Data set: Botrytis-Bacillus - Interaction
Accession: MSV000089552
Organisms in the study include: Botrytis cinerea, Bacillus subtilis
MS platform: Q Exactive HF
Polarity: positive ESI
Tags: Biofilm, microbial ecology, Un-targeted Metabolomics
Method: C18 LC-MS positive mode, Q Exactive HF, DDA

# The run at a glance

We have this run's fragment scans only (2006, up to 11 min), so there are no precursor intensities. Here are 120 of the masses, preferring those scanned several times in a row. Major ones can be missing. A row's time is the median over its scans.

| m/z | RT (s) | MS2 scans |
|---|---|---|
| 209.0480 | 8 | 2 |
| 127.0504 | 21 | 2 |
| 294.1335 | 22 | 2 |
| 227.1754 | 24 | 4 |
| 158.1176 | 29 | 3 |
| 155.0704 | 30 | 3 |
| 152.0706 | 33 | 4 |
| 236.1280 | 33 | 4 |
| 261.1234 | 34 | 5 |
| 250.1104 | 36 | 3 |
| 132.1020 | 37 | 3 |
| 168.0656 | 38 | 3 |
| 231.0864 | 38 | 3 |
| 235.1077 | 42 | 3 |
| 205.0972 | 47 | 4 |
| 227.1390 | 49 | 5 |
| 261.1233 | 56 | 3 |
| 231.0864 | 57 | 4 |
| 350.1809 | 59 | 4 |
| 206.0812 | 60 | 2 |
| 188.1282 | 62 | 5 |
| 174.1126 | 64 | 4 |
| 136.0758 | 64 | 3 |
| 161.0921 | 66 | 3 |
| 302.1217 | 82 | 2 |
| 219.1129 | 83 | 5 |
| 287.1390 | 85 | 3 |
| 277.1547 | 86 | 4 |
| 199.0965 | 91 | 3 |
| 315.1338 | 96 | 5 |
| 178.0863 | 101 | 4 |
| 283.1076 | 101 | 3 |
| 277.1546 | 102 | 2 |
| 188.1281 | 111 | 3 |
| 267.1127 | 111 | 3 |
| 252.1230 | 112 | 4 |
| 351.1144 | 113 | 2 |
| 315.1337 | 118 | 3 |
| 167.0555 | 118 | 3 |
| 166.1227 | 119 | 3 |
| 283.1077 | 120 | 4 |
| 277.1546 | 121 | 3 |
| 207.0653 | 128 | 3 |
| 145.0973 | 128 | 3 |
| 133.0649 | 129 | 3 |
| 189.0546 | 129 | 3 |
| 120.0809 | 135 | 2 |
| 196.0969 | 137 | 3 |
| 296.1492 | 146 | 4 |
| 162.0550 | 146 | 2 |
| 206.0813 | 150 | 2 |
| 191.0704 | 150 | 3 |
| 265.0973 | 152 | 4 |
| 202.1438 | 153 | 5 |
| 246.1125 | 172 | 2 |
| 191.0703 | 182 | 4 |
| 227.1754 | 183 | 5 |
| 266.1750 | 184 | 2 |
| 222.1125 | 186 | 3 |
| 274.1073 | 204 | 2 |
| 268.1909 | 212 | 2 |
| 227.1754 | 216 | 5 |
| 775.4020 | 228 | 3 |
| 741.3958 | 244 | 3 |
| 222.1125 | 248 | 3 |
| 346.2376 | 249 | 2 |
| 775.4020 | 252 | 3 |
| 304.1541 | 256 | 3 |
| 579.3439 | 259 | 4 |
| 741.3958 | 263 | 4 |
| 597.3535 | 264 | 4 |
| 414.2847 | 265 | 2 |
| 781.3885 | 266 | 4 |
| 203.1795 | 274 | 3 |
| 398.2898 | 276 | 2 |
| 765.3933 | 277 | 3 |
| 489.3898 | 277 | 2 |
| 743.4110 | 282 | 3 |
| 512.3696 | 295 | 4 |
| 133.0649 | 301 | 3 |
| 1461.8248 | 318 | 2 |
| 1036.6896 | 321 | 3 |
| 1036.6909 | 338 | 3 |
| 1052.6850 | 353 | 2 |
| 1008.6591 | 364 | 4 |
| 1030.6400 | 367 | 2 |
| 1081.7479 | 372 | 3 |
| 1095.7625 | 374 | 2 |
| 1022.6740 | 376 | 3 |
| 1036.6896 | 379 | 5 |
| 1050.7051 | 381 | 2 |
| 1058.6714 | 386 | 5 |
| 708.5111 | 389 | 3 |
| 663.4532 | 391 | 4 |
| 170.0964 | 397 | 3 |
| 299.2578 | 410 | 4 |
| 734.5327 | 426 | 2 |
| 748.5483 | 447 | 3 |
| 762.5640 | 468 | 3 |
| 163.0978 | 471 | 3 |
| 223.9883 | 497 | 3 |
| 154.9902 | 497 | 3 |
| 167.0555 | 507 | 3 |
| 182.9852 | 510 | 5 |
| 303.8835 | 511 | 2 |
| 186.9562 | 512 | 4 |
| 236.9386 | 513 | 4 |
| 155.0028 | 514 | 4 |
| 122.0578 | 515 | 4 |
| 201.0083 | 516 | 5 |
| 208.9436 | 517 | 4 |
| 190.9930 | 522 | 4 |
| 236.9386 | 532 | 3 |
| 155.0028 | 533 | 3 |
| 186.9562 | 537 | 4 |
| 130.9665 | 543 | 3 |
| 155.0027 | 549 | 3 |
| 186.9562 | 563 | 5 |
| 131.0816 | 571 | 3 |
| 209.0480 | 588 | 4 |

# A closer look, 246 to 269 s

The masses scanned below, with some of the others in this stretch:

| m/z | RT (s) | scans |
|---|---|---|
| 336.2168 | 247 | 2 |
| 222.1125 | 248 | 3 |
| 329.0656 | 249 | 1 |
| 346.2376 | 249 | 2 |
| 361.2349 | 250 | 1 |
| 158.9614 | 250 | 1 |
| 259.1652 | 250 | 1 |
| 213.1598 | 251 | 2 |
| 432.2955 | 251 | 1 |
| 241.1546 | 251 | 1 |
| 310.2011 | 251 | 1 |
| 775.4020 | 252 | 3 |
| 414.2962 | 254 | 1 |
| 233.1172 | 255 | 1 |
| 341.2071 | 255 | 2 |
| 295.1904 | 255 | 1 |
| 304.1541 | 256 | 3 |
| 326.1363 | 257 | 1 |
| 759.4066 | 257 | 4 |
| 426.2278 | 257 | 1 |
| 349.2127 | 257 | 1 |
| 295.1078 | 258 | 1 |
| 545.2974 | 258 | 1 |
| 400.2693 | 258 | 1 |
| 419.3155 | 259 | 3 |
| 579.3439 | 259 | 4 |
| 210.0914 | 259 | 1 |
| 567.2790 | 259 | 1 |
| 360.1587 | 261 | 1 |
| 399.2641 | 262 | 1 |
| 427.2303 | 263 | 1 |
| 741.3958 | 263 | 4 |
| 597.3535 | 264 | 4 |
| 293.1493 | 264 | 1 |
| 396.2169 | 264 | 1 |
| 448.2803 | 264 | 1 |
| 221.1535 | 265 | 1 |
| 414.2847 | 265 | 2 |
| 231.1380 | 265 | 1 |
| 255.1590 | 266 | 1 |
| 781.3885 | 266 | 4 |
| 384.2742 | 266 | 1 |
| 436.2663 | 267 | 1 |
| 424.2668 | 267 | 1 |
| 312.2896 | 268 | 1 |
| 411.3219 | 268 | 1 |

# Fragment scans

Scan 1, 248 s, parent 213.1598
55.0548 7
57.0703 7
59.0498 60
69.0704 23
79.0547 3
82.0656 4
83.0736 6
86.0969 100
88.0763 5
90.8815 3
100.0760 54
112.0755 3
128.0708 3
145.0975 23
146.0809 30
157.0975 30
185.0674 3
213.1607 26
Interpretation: Ion formula C11H21N2O2+; adduct and structure open.
Peak assignments: 55.0548: C4H7+ | 57.0703: C4H9+ | 59.0498: C3H7O+ | 69.0704: C5H9+ | 82.0656: C5H8N+ | 86.0969: C5H12N+ | 88.0763: C4H10NO+ | 100.0760: C5H10NO+ | 145.0975: C6H13N2O2+ | 157.0975: C7H13N2O2+ | 213.1607: C11H21N2O2+ precursor

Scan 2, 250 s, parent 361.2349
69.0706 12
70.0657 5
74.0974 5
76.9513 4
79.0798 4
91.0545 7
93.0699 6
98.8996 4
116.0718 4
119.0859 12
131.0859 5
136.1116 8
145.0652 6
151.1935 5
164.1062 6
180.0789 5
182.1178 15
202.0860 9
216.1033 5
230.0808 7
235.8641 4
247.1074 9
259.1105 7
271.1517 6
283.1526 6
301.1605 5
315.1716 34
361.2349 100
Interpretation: By mass alone: 131.0859 C10H11+, 119.0859 C9H11+, 93.0699 C7H9+, 91.0545 C7H7+, 70.0657 C4H8N+, 69.0706 C5H9+. Often a marker: 91.0545 (benzyl or tropylium), 70.0657 (proline immonium); isomers are possible. Formula: undetermined. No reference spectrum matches.

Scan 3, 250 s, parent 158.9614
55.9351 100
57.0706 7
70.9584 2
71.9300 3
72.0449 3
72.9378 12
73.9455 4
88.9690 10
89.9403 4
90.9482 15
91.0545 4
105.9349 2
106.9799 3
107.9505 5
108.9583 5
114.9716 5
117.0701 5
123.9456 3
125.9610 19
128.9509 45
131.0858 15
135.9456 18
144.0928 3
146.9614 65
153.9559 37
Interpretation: Reads as salt cluster ion.

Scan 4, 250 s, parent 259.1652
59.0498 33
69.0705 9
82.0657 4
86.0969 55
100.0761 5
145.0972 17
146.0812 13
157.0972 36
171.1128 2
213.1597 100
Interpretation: Tentatively CC(C)CC(=NO)C(=O)NC(CC(C)C)C(=O)O or a related isomer (C12H22N2O4, [M+H]+).
Peak assignments: 59.0498: C3H7O+ | 69.0705: C5H9+ | 86.0969: C5H12N+ | 100.0761: C5H10NO+ | 145.0972: C6H13N2O2+ | 146.0812: C6H12NO3+ | 157.0972: C7H13N2O2+ | 213.1597: C11H21N2O2+

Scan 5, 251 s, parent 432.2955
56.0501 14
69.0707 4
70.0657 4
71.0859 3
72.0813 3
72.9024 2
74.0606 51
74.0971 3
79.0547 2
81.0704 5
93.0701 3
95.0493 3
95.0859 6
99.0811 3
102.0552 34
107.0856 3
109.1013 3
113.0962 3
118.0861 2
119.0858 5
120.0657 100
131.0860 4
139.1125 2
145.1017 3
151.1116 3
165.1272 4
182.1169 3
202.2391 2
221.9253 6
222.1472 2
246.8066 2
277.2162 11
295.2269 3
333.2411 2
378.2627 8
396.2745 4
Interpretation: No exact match. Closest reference: 3-hydroxyhexadecanoyl threonine, CCCCCCCCCCCCCC(O)CC(=O)NC(C(=O)O)C(C)O ([M+H]+ 374.2901), shifted by +58.0055 (+C2H2O2). Ion C22H42NO7+, neutral C22H41NO7. The link is tentative.
Peak assignments: 56.0501: C3H6N+ | 69.0707: C5H9+ | 71.0859: C5H11+ | 74.0606: C3H8NO+ | 81.0704: C6H9+ | 93.0701: C7H9+ | 95.0859: C7H11+ | 102.0552: C4H8NO2+ | 107.0856: C8H11+ | 109.1013: C8H13+ | 120.0657: C4H10NO3+ | 295.2269: C18H31O3+ | 396.2745: C22H38NO5+

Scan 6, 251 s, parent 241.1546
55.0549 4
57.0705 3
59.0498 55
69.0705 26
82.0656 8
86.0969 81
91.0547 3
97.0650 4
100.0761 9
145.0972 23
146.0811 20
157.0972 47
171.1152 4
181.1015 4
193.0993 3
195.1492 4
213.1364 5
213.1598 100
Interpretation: Appears at about the same time as scan 4, and the two masses fit one molecule, C12H22N2O4, as [M+H]+ there and [M+H-H2O]+ here. That would make the ion C12H21N2O3+.
Possible structures for C12H22N2O4 [M+H-H2O]+ (probability): 0.26 CC(C)CC(=NO)C(=O)NC(CC(C)C)C(=O)O | 0.74 not listed
Peak assignments: 55.0549: C4H7+ | 59.0498: C3H7O+ | 69.0705: C5H9+ | 82.0656: C5H8N+ | 86.0969: C5H12N+ | 100.0761: C5H10NO+ | 145.0972: C6H13N2O2+ | 146.0811: C6H12NO3+ | 157.0972: C7H13N2O2+ | 213.1598: C11H21N2O2+

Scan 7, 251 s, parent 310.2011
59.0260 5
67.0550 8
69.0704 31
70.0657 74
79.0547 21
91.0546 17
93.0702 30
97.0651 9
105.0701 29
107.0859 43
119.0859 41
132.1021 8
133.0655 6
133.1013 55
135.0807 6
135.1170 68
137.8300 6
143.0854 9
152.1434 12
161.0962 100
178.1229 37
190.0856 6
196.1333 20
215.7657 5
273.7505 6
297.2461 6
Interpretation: Likely formula C17H27NO4 ([M+H]+, ion C17H28NO4+).
Peak assignments: 67.0550: C5H7+ | 69.0704: C5H9+ | 70.0657: C4H8N+ | 79.0547: C6H7+ | 91.0546: C7H7+ | 93.0702: C7H9+ | 97.0651: C6H9O+ | 105.0701: C8H9+ | 107.0859: C8H11+ | 119.0859: C9H11+ | 132.1021: C6H14NO2+ | 133.0655: C9H9O+ | 133.1013: C10H13+ | 135.0807: C9H11O+ | 135.1170: C10H15+ | 143.0854: C11H11+ | 152.1434: C10H18N+ | 161.0962: C11H13O+ | 178.1229: C11H16NO+ | 196.1333: C11H18NO2+

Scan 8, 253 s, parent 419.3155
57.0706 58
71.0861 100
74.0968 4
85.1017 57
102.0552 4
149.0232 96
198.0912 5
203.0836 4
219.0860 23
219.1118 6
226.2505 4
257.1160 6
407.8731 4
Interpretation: Likely formula C26H42O4 ([M+H]+, ion C26H43O4+). Class: Benzene and substituted derivatives.
Peak assignments: 57.0706: C4H9+ | 71.0861: C5H11+ | 85.1017: C6H13+ | 149.0232: C8H5O3+

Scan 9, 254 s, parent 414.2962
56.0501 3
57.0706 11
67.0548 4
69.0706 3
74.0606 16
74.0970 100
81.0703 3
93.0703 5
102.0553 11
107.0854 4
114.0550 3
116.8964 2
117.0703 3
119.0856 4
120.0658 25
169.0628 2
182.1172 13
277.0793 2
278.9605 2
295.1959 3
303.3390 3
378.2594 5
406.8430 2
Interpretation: By mass alone: 120.0658 C4H10NO3+, 102.0553 C4H8NO2+, 93.0703 C7H9+, 74.0970 C4H12N+, 74.0606 C3H8NO+. Tentative formulas, best first: C21H40N3O5+ 0.35. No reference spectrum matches.

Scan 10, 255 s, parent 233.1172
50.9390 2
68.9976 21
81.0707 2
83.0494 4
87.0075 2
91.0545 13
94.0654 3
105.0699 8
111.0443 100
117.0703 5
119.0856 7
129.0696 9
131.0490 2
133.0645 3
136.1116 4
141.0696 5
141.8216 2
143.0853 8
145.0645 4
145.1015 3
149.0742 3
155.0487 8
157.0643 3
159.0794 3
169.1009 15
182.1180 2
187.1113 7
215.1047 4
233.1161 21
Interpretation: Ion formula C14H17O3+; adduct and structure open.
Peak assignments: 68.9976: C3HO2+ | 83.0494: C5H7O+ | 91.0545: C7H7+ | 105.0699: C8H9+ | 111.0443: C6H7O2+ | 117.0703: C9H9+ | 119.0856: C9H11+ | 129.0696: C10H9+ | 141.0696: C11H9+ | 143.0853: C11H11+ | 155.0487: C11H7O+ | 169.1009: C13H13+ | 187.1113: C13H15O+ | 233.1161: C14H17O3+ precursor

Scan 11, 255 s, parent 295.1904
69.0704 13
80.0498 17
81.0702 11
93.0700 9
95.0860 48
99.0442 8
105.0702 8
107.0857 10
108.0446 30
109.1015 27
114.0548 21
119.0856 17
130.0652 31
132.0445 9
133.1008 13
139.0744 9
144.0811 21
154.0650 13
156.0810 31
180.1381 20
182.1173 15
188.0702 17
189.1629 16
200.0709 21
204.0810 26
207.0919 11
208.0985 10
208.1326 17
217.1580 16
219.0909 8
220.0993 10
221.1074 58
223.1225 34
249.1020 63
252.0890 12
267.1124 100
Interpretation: Tentative composition C17H27O4+. Some main peaks are unassigned, so the spectrum may be mixed.

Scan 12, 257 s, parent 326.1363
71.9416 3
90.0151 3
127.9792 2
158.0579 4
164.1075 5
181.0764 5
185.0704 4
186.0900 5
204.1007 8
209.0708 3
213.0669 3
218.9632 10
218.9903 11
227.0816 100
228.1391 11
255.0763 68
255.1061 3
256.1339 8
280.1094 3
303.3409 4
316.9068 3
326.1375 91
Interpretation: Ion formula C17H21NNaO4+; adduct and structure open. This ion alone may not settle the call.

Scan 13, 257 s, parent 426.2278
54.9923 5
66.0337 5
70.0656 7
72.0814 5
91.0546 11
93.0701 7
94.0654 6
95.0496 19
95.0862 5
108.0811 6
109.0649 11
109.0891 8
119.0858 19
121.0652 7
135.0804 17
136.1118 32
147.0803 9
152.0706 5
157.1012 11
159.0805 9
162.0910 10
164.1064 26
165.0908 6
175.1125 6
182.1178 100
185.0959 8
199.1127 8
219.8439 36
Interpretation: By mass alone: 157.1012 C12H13+, 152.0706 C8H10NO2+, 147.0803 C10H11O+, 136.1118 C9H14N+, 135.0804 C9H11O+, 121.0652 C8H9O+, 119.0858 C9H11+, 109.0649 C7H9O+, 108.0811 C7H10N+, 95.0862 C7H11+, 95.0496 C6H7O+, 94.0654 C6H8N+, 93.0701 C7H9+, 91.0546 C7H7+, 70.0656 C4H8N+, 66.0337 C4H4N+. Formula: undetermined. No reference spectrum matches.

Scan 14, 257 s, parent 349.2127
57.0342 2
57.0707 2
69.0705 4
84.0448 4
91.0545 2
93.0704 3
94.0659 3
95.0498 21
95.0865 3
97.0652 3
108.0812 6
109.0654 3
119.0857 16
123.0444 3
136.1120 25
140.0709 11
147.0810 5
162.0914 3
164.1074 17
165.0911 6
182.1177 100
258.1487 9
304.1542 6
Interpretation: Tentative formulas, best first: C19H29N2O4+ 0.52. Top candidate: [M+H]+ of C19H28N2O4. Assuming C19H29N2O4+: assigned product ions: 304.1542 C17H22NO4+, 258.1487 C16H20NO2+, 182.1177 C10H16NO2+, 165.0911 C10H13O2+, 164.1074 C10H14NO+, 147.0810 C10H11O+, 140.0709 C7H10NO2+, 136.1120 C9H14N+, 119.0857 C9H11+, 108.0812 C7H10N+, 95.0498 C6H7O+, 69.0705 C5H9+. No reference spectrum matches.

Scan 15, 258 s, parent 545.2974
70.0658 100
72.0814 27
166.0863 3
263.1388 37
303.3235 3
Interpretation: Likely formula C28H40N4O7 ([M+H]+, ion C28H41N4O7+).
Peak assignments: 70.0658: C4H8N+ | 72.0814: C4H10N+ | 263.1388: C14H19N2O3+

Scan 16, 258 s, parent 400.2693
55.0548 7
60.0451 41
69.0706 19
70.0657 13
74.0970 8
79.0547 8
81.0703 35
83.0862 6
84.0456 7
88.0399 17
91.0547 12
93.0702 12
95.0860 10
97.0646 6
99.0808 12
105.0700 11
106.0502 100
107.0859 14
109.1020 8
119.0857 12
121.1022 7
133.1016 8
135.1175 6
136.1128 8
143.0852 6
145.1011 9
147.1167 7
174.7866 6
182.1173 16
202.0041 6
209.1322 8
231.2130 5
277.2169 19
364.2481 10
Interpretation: Likely formula C21H37NO6 ([M+H]+, ion C21H38NO6+).
Peak assignments: 55.0548: C4H7+ | 60.0451: C2H6NO+ | 69.0706: C5H9+ | 70.0657: C4H8N+ | 74.0970: C4H12N+ | 79.0547: C6H7+ | 81.0703: C6H9+ | 83.0862: C6H11+ | 88.0399: C3H6NO2+ | 91.0547: C7H7+ | 93.0702: C7H9+ | 95.0860: C7H11+ | 97.0646: C6H9O+ | 99.0808: C6H11O+ | 105.0700: C8H9+ | 106.0502: C3H8NO3+ | 107.0859: C8H11+ | 109.1020: C8H13+ | 119.0857: C9H11+ | 121.1022: C9H13+ | 133.1016: C10H13+ | 135.1175: C10H15+ | 136.1128: C9H14N+ | 143.0852: C11H11+ | 145.1011: C11H13+ | 147.1167: C11H15+ | 182.1173: C10H16NO2+ | 209.1322: C16H17+ | 277.2169: C18H29O2+ | 364.2481: C21H34NO4+

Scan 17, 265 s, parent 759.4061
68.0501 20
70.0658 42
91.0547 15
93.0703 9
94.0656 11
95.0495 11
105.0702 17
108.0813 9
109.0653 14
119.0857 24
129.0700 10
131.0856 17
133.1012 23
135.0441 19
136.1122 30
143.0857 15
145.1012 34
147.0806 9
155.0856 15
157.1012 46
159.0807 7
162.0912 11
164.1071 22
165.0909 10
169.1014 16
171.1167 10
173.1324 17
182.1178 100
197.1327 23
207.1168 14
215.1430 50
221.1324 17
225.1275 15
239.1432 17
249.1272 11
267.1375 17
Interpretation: By mass alone: 173.1324 C13H17+, 171.1167 C13H15+, 169.1014 C13H13+, 164.1071 C10H14NO+, 157.1012 C12H13+, 155.0856 C12H11+, 145.1012 C11H13+, 143.0857 C11H11+, 136.1122 C9H14N+, 133.1012 C10H13+, 131.0856 C10H11+, 129.0700 C10H9+, 119.0857 C9H11+, 109.0653 C7H9O+, 108.0813 C7H10N+, 105.0702 C8H9+, 95.0495 C6H7O+, 94.0656 C6H8N+, 93.0703 C7H9+, 91.0547 C7H7+, 70.0658 C4H8N+, 68.0501 C4H6N+. Often a marker: 70.0658 (proline immonium); isomers are possible. Tentative formulas, best first: C40H59N2O12+ 0.28. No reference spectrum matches.

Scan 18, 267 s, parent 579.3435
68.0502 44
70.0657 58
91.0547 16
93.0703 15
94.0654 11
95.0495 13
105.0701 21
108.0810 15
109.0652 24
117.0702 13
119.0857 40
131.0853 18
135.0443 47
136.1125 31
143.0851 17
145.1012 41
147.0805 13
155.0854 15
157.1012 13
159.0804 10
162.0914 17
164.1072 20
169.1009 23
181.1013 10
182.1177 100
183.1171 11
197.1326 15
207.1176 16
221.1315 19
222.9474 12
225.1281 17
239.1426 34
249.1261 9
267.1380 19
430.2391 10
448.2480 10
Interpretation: Tentative composition C34H47N2O6+.
Peak assignments: 68.0502: C4H6N+ | 70.0657: C4H8N+ | 91.0547: C7H7+ | 93.0703: C7H9+ | 94.0654: C6H8N+ | 95.0495: C6H7O+ | 105.0701: C8H9+ | 108.0810: C7H10N+ | 109.0652: C7H9O+ | 117.0702: C9H9+ | 119.0857: C9H11+ | 131.0853: C10H11+ | 135.0443: C8H7O2+ | 136.1125: C9H14N+ | 143.0851: C11H11+ | 145.1012: C11H13+ | 147.0805: C10H11O+ | 155.0854: C12H11+ | 157.1012: C12H13+ | 159.0804: C11H11O+ | 162.0914: C10H12NO+ | 164.1072: C10H14NO+ | 169.1009: C13H13+ | 181.1013: C14H13+ | 182.1177: C10H16NO2+ | 183.1171: C14H15+ | 197.1326: C15H17+ | 207.1176: C16H15+ | 225.1281: C16H17O+ | 239.1426: C17H19O+ | 267.1380: C18H19O2+ | 430.2391: C28H32NO3+ | 448.2480: C28H34NO4+

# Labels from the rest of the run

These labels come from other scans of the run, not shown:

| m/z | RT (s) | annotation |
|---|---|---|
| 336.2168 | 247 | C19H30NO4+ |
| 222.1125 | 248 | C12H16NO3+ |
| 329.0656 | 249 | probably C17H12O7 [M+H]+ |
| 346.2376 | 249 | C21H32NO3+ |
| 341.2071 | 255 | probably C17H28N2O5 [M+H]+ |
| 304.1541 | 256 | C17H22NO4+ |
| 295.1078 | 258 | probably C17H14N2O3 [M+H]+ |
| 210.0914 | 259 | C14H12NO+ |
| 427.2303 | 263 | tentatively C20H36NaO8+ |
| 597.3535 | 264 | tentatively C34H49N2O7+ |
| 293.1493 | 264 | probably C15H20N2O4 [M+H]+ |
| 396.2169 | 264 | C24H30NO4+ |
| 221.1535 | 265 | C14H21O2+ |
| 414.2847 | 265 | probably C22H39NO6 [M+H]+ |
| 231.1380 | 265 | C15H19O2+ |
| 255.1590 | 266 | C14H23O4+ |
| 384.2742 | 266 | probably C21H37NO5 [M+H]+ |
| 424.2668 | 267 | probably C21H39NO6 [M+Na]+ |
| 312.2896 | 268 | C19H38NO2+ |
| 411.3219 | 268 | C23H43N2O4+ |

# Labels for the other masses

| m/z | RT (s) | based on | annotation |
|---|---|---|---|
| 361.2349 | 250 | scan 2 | unassigned |
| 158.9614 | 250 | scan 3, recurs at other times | probably a salt cluster ion (perhaps background, or a peak's tail) |
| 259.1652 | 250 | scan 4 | tentatively CC(C)CC(=NO)C(=O)NC(CC(C)C)C(=O)O or an isomer, C12H22N2O4 [M+H]+ |
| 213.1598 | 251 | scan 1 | C11H21N2O2+ |
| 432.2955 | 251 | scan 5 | probably C22H41NO7 [M+H]+ |
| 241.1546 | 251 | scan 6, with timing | probably [M+H-H2O]+ of the molecule that gives 259.1652 (tentatively CC(C)CC(=NO)C(=O)NC(CC(C)C)C(=O)O or an isomer) |
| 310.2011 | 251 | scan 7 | probably C17H27NO4 [M+H]+ |
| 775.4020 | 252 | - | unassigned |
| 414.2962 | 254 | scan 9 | unassigned |
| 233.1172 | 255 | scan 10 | C14H17O3+ |
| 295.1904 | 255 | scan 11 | tentatively C17H27O4+ (the spectrum may be mixed) |
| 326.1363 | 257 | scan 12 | probably C17H21NNaO4+ |
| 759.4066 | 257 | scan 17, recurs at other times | unassigned (perhaps background, or a peak's tail) |
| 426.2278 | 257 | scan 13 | unassigned |
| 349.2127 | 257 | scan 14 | unassigned |
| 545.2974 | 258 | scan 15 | probably C28H40N4O7 [M+H]+ |
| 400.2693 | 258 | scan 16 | probably C21H37NO6 [M+H]+ |
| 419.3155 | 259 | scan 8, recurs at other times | probably C26H42O4 [M+H]+ (perhaps background, or a peak's tail) |
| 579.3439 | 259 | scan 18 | tentatively C34H47N2O6+ |
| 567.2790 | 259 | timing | probably [M+Na]+ of the molecule that gives 545.2974 (C28H40N4O7) |
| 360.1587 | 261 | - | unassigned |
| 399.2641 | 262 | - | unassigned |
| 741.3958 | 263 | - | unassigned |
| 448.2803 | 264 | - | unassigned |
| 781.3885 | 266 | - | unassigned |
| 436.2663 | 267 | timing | probably [M+Na]+ of the molecule that gives 414.2847 (C22H39NO6) |

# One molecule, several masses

- At 250 s, 2 masses probably come from one molecule, tentatively CC(C)CC(=NO)C(=O)NC(CC(C)C)C(=O)O or an isomer (C12H22N2O4): 259.1652 [M+H]+ and 241.1546 [M+H-H2O]+.
- At 258 s, 2 masses probably come from one molecule, C28H40N4O7: 545.2974 [M+H]+ and 567.2790 [M+Na]+.
- At 265 s, 2 masses probably come from one molecule, C22H39NO6: 414.2847 [M+H]+ and 436.2663 [M+Na]+.